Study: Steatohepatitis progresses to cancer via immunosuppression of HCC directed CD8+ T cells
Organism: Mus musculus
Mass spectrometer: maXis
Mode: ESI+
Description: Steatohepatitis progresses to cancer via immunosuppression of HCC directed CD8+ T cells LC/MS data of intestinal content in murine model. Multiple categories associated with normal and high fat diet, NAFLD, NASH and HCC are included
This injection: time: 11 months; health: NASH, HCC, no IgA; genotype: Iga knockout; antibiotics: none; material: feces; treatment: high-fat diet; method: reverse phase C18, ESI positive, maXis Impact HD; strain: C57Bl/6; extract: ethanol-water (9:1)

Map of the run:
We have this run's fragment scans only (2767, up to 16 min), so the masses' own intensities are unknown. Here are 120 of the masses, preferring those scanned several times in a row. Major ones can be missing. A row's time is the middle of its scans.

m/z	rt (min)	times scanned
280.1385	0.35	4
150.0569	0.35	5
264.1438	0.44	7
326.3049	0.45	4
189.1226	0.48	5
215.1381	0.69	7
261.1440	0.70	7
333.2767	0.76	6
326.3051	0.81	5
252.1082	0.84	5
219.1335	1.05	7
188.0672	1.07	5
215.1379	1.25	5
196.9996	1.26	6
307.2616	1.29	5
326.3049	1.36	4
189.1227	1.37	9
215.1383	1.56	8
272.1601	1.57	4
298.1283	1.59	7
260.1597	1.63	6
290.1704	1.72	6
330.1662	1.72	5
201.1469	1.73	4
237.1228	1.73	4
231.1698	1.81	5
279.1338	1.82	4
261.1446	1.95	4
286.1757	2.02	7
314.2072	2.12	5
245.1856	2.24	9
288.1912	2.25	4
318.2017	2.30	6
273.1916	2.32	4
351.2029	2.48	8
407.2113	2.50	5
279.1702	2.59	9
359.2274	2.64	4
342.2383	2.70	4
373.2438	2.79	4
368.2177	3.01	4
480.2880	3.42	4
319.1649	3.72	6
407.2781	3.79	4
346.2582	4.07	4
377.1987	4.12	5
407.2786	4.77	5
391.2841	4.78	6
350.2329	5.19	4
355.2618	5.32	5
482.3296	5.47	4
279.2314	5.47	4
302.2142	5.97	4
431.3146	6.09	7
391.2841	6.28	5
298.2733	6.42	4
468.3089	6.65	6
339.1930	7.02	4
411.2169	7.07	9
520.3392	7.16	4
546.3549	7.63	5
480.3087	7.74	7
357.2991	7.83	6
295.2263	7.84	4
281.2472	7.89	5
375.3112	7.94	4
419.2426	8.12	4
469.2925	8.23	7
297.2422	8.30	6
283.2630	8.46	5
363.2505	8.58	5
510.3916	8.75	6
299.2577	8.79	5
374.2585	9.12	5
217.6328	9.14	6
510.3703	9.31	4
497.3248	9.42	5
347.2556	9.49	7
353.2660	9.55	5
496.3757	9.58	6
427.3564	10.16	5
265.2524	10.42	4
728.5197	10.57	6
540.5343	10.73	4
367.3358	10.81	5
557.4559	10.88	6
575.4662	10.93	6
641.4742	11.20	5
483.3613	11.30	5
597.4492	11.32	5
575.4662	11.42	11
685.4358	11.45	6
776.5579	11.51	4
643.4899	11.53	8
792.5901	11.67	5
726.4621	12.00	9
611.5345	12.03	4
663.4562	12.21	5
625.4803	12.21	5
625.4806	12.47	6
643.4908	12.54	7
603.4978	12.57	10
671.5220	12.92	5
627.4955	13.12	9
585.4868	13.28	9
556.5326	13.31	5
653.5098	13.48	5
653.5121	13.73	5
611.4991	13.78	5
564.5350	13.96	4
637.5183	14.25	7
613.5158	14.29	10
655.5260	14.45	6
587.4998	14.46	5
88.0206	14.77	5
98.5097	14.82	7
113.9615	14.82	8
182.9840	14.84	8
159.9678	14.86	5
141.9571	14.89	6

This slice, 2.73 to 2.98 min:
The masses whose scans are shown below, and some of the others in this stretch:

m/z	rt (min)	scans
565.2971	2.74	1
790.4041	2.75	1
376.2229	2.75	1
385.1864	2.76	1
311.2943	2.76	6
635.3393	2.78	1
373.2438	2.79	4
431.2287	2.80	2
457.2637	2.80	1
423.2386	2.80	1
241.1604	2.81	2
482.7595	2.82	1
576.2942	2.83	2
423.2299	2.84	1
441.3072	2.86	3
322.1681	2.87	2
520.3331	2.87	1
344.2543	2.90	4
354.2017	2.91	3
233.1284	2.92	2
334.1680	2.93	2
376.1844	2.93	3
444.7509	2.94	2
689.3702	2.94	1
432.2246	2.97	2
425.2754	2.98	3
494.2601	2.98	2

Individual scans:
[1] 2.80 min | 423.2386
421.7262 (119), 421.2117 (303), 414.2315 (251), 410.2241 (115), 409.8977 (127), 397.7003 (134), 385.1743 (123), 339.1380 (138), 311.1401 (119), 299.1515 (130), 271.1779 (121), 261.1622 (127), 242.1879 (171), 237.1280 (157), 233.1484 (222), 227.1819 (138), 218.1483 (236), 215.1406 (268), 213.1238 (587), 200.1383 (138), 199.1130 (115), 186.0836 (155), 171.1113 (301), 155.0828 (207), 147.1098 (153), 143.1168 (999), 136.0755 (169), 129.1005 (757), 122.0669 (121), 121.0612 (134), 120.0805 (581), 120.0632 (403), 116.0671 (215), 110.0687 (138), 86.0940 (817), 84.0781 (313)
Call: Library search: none. No formula scored well. Small ions: 136.0755 C8H10NO+, 120.0805 C8H10N+. Often a marker: 136.0755 (tyrosine immonium), 120.0805 (phenylalanine immonium); isomers are possible.

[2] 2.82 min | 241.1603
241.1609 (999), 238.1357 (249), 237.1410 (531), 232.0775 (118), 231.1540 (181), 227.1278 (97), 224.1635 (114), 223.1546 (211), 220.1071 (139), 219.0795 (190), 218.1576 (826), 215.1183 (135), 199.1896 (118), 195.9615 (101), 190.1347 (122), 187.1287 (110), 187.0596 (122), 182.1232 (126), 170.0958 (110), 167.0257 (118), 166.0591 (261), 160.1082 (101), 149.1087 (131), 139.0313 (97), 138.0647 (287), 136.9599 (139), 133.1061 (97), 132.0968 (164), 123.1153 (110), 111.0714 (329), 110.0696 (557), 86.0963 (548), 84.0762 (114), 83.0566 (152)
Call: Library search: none. No formula scored well. Precursor loses 3 H2O to 187.1287.

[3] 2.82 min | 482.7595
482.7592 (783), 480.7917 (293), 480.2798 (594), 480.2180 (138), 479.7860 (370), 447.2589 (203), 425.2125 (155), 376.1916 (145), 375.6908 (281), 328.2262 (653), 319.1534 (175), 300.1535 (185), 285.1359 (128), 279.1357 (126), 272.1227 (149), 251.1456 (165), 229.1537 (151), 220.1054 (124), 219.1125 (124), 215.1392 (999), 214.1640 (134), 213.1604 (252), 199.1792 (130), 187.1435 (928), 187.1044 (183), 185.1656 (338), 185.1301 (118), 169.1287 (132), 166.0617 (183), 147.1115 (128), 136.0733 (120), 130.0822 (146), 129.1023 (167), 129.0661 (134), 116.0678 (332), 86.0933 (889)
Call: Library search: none. No formula scored well. Small ions: 147.1115 C6H15N2O2+, 129.1023 C6H13N2O+.

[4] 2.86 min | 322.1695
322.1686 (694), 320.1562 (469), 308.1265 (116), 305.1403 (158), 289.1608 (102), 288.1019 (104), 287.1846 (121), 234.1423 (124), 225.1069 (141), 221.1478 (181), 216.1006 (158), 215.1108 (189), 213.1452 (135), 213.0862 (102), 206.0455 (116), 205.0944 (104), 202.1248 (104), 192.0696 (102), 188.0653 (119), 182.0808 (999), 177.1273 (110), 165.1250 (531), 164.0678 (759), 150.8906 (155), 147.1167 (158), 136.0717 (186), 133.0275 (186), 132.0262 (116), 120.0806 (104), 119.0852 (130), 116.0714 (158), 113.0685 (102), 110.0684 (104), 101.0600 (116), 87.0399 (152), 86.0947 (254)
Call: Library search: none. No formula scored well. Precursor loses NH3 to 305.1403. Small ions: 147.1167 C11H15+, 120.0806 C8H10N+, 119.0852 C9H11+, 101.0600 C5H9O2+, 86.0947 C5H12N+. Often a marker: 86.0947 (leucine or isoleucine immonium); isomers are possible.

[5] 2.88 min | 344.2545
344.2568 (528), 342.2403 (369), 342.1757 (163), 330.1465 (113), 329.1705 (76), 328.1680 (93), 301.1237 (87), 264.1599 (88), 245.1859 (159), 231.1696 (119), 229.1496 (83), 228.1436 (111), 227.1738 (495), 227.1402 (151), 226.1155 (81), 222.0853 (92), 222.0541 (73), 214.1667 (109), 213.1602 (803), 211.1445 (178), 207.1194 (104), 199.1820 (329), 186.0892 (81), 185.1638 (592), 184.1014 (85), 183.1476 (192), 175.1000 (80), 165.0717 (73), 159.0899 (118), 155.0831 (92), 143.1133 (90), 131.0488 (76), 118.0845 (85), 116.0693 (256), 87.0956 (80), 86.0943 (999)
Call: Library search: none. No formula scored well. Small ions: 118.0845 C5H12NO2+, 116.0693 C5H10NO2+.

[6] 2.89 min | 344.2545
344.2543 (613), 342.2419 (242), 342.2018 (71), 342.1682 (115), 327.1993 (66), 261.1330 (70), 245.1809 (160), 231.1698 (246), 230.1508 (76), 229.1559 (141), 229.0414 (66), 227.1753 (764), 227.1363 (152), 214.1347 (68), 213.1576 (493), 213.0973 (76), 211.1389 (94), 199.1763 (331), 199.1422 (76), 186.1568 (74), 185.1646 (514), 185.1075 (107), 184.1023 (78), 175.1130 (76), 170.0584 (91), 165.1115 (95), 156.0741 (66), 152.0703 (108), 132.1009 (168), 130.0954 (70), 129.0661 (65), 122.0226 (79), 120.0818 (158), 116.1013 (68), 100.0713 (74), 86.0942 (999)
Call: Likely formula C17H33N3O4 ([M+H]+, ion C17H34N3O4+). This scan alone may not settle the call.
Fragment ions:
344.2543: precursor
231.1698: C11H23N2O3+
230.1508: C15H20NO+
227.1753: C12H23N2O2+
227.1363: C11H19N2O3+
213.1576: C11H21N2O2+
199.1422: C10H19N2O2+
185.1646: C10H21N2O+
185.1075: C12H13N2+
170.0584: C11H8NO+
165.1115: C7H17O4+
152.0703: C8H10NO2+
132.1009: C6H14NO2+
130.0954: C5H12N3O+
129.0661: C5H9N2O2+
122.0226: C6H4NO2+
Candidates for C17H33N3O4 [M+H]+, with the chance of each:
Ile-Val-Ile, CCC(C)C(N)C(=O)NC(C(=O)NC(C(=O)O)C(C)CC)C(C)C: 15%
Leu-Val-Ile, CCC(C)C(NC(=O)C(NC(=O)C(N)CC(C)C)C(C)C)C(=O)O: 6%
Leu-Val-Leu, CC(C)CC(N)C(=O)NC(C(=O)NC(CC(C)C)C(=O)O)C(C)C: 4%
Val-Ile-Ile, CCC(C)C(NC(=O)C(NC(=O)C(N)C(C)C)C(C)CC)C(=O)O: 4%
Ile-Val-Leu, CCC(C)C(N)C(=O)NC(C(=O)NC(CC(C)C)C(=O)O)C(C)C: 4%
not listed: 67%

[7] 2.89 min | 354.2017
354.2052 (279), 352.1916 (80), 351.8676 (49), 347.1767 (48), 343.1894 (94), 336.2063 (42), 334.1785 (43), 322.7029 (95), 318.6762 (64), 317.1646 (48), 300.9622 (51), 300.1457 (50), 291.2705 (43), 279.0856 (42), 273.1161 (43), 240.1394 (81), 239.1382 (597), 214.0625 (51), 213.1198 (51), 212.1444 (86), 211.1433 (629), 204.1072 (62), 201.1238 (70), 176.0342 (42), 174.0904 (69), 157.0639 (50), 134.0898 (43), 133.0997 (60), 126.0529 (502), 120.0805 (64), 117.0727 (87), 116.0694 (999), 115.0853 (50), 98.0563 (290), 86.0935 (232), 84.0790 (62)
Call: Tentative composition C17H28N3O5+. This scan alone may not settle the call.
Fragment ions:
239.1382: C12H19N2O3+
211.1433: C11H19N2O2+
176.0342: C9H6NO3+
174.0904: C11H12NO+
157.0639: C11H9O+
133.0997: C10H13+
120.0805: C8H10N+
116.0694: C5H10NO2+
115.0853: C5H11N2O+
84.0790: C5H10N+

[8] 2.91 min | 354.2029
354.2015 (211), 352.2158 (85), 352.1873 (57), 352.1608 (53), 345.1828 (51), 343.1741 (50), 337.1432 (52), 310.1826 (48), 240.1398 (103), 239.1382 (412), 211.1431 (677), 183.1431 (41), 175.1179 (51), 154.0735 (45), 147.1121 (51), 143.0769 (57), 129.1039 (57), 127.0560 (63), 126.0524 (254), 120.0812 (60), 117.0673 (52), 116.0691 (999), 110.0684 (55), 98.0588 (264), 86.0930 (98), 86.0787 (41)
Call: Likely formula C17H27N3O5 ([M+H]+, ion C17H28N3O5+). Class: Carboxylic acids and derivatives.
Fragment ions:
354.2015: precursor
239.1382: C12H19N2O3+
211.1431: C11H19N2O2+
147.1121: C6H15N2O2+
120.0812: C8H10N+
116.0691: C5H10NO2+
98.0588: C5H8NO+
Candidates for C17H27N3O5 [M+H]+, with the chance of each:
CCC(C)C(NC(=O)C1CCCN1C=O)C(=O)N1CCCC1C(=O)O (in silico): 12%
CC(C)CC(NC(=O)C1CCCN1C=O)C(=O)N1CCCC1C(=O)O (in silico): 6%
not listed: 82%

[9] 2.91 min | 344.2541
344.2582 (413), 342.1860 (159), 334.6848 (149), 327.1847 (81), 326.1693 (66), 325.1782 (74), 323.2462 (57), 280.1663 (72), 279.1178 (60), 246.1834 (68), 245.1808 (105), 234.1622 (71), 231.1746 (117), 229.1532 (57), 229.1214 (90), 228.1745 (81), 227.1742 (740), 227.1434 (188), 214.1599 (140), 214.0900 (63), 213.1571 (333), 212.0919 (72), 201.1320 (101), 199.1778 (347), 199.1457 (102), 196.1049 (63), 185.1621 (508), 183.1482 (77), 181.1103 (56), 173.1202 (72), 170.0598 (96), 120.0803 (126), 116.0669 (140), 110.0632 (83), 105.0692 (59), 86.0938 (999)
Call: Composition C17H34N3O4+; not identified further. This scan alone may not settle the call.

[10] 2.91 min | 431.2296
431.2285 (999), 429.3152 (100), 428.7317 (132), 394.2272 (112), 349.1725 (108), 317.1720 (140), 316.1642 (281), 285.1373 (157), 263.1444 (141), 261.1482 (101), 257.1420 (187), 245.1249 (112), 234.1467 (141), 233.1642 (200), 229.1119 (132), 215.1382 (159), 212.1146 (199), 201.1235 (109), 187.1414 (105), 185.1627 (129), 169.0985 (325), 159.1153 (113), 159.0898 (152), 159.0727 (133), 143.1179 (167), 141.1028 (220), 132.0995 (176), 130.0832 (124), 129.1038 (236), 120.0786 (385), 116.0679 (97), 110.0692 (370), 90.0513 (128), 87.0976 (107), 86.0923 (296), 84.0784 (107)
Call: Likely formula C22H30N4O5 ([M+H]+, ion C22H31N4O5+). This scan alone may not settle the call.
Fragment ions:
431.2285: precursor
349.1725: C18H25N2O5+ loss of C4H6N2
316.1642: C17H22N3O3+
285.1373: C20H17N2+
261.1482: C16H21O3+
234.1467: C14H20NO2+
233.1642: C14H21N2O+
215.1382: C10H19N2O3+
212.1146: C10H16N2O3+•
201.1235: C9H17N2O3+
185.1627: C10H21N2O+
159.1153: C12H15+
159.0898: C10H11N2+
143.1179: C7H15N2O+
Candidates for C22H30N4O5 [M+H]+, with the chance of each:
CC(N)C(=O)N1CCCC1C(=O)NC(Cc1ccccc1)C(=O)N1CCCC1C(=O)O (in silico): 17%
not listed: 83%

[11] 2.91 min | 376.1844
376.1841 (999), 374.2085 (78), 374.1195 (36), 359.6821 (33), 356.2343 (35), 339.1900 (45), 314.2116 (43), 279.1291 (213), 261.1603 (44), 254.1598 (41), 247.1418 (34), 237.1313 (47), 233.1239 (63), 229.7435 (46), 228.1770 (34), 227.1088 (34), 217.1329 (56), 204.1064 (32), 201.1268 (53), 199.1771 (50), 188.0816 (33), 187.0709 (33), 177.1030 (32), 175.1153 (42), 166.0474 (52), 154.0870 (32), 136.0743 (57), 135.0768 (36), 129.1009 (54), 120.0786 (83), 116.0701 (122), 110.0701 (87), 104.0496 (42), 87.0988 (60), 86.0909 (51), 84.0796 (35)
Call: Elutes with scan 8, and together they fit one molecule, C17H27N3O5, as [M+H]+ there and [M+Na]+ here. From this scan alone: Tentative composition C19H26N3O5+. This scan alone may not settle the call.

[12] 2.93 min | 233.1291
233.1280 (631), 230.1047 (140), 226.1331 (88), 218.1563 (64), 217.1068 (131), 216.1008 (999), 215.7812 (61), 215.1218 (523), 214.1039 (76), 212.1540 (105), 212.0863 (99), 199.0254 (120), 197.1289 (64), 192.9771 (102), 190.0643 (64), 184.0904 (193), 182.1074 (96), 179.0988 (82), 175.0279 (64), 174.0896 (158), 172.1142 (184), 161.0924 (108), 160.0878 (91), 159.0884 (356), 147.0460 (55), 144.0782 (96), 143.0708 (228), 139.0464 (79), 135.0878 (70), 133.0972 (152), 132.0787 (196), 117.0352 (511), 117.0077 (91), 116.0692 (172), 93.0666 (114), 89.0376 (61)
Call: Likely formula C13H16N2O2 ([M+H]+, ion C13H17N2O2+).

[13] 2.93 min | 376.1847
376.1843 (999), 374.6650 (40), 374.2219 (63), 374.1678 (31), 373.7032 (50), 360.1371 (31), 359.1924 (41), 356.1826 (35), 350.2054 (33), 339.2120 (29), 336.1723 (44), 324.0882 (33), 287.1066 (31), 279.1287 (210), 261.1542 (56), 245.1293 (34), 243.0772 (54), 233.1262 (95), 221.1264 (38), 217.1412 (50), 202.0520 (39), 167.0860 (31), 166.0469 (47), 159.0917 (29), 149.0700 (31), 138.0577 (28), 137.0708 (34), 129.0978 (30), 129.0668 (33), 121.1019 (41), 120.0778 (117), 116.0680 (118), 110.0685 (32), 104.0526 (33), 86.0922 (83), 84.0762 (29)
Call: Comes out with scan 8, and together they fit one molecule, C17H27N3O5, as [M+H]+ there and [M+Na]+ here. Without that clue: Tentative composition C19H26N3O5+. This scan alone may not settle the call.

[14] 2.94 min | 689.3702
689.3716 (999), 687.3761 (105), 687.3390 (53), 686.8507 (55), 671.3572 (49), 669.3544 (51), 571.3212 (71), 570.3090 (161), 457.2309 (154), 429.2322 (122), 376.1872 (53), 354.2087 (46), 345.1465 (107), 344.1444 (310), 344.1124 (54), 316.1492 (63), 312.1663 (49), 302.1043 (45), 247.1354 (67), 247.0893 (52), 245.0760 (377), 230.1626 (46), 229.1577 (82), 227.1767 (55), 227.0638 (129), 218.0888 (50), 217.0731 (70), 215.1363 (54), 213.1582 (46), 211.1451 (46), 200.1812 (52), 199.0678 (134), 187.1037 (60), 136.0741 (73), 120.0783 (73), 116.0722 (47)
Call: Tentative composition C30H53N6O12+.
Fragment ions:
689.3716: precursor
671.3572: C30H51N6O11+ loss of H2O
570.3090: C26H44N5O9+
457.2309: C22H35NO9+•
316.1492: C13H22N3O6+
247.1354: C18H17N+•
230.1626: C14H20N3+
229.1577: C16H21O+
227.1767: C17H23+
227.0638: C9H11N2O5+
217.0731: C15H9N2+
213.1582: C11H21N2O2+
136.0741: C8H10NO+

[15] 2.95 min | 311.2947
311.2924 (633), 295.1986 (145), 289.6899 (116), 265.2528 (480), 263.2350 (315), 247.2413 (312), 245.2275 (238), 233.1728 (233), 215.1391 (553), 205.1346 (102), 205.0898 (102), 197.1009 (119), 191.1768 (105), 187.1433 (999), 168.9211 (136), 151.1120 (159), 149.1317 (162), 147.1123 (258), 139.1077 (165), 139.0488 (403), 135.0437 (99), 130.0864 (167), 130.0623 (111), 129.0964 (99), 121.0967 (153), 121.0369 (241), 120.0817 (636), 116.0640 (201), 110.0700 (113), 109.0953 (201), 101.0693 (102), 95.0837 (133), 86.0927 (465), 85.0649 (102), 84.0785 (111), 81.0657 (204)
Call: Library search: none. No formula scored well. Precursor loses C2H6O to 265.2528. Small ions: 101.0693 C4H9N2O+, 85.0649 C5H9O+.

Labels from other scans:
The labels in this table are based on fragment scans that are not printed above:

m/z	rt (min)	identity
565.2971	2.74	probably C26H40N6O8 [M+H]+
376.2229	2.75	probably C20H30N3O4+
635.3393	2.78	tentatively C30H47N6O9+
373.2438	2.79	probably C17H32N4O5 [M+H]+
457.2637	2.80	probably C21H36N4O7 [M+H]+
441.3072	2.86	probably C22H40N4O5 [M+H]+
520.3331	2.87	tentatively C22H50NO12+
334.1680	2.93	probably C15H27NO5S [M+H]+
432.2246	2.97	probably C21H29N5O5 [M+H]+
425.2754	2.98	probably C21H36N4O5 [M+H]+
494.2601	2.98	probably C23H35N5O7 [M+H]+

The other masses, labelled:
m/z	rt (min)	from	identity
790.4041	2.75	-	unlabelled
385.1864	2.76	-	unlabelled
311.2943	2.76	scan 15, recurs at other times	unlabelled (perhaps background, or a peak's tail)
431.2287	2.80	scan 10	probably C22H30N4O5 [M+H]+
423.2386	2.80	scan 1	unlabelled
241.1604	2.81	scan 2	unlabelled
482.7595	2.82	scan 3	unlabelled
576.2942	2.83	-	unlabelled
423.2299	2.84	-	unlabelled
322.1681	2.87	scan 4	unlabelled
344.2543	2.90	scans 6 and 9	probably C17H33N3O4 [M+H]+
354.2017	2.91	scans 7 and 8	probably C17H27N3O5 [M+H]+
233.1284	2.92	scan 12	probably C13H16N2O2 [M+H]+
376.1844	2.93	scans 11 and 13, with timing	tentatively C19H26N3O5+, though it may just be [M+Na]+ of the molecule that gives 354.2017 (C17H27N3O5)
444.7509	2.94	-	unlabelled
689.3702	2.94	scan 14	tentatively C30H53N6O12+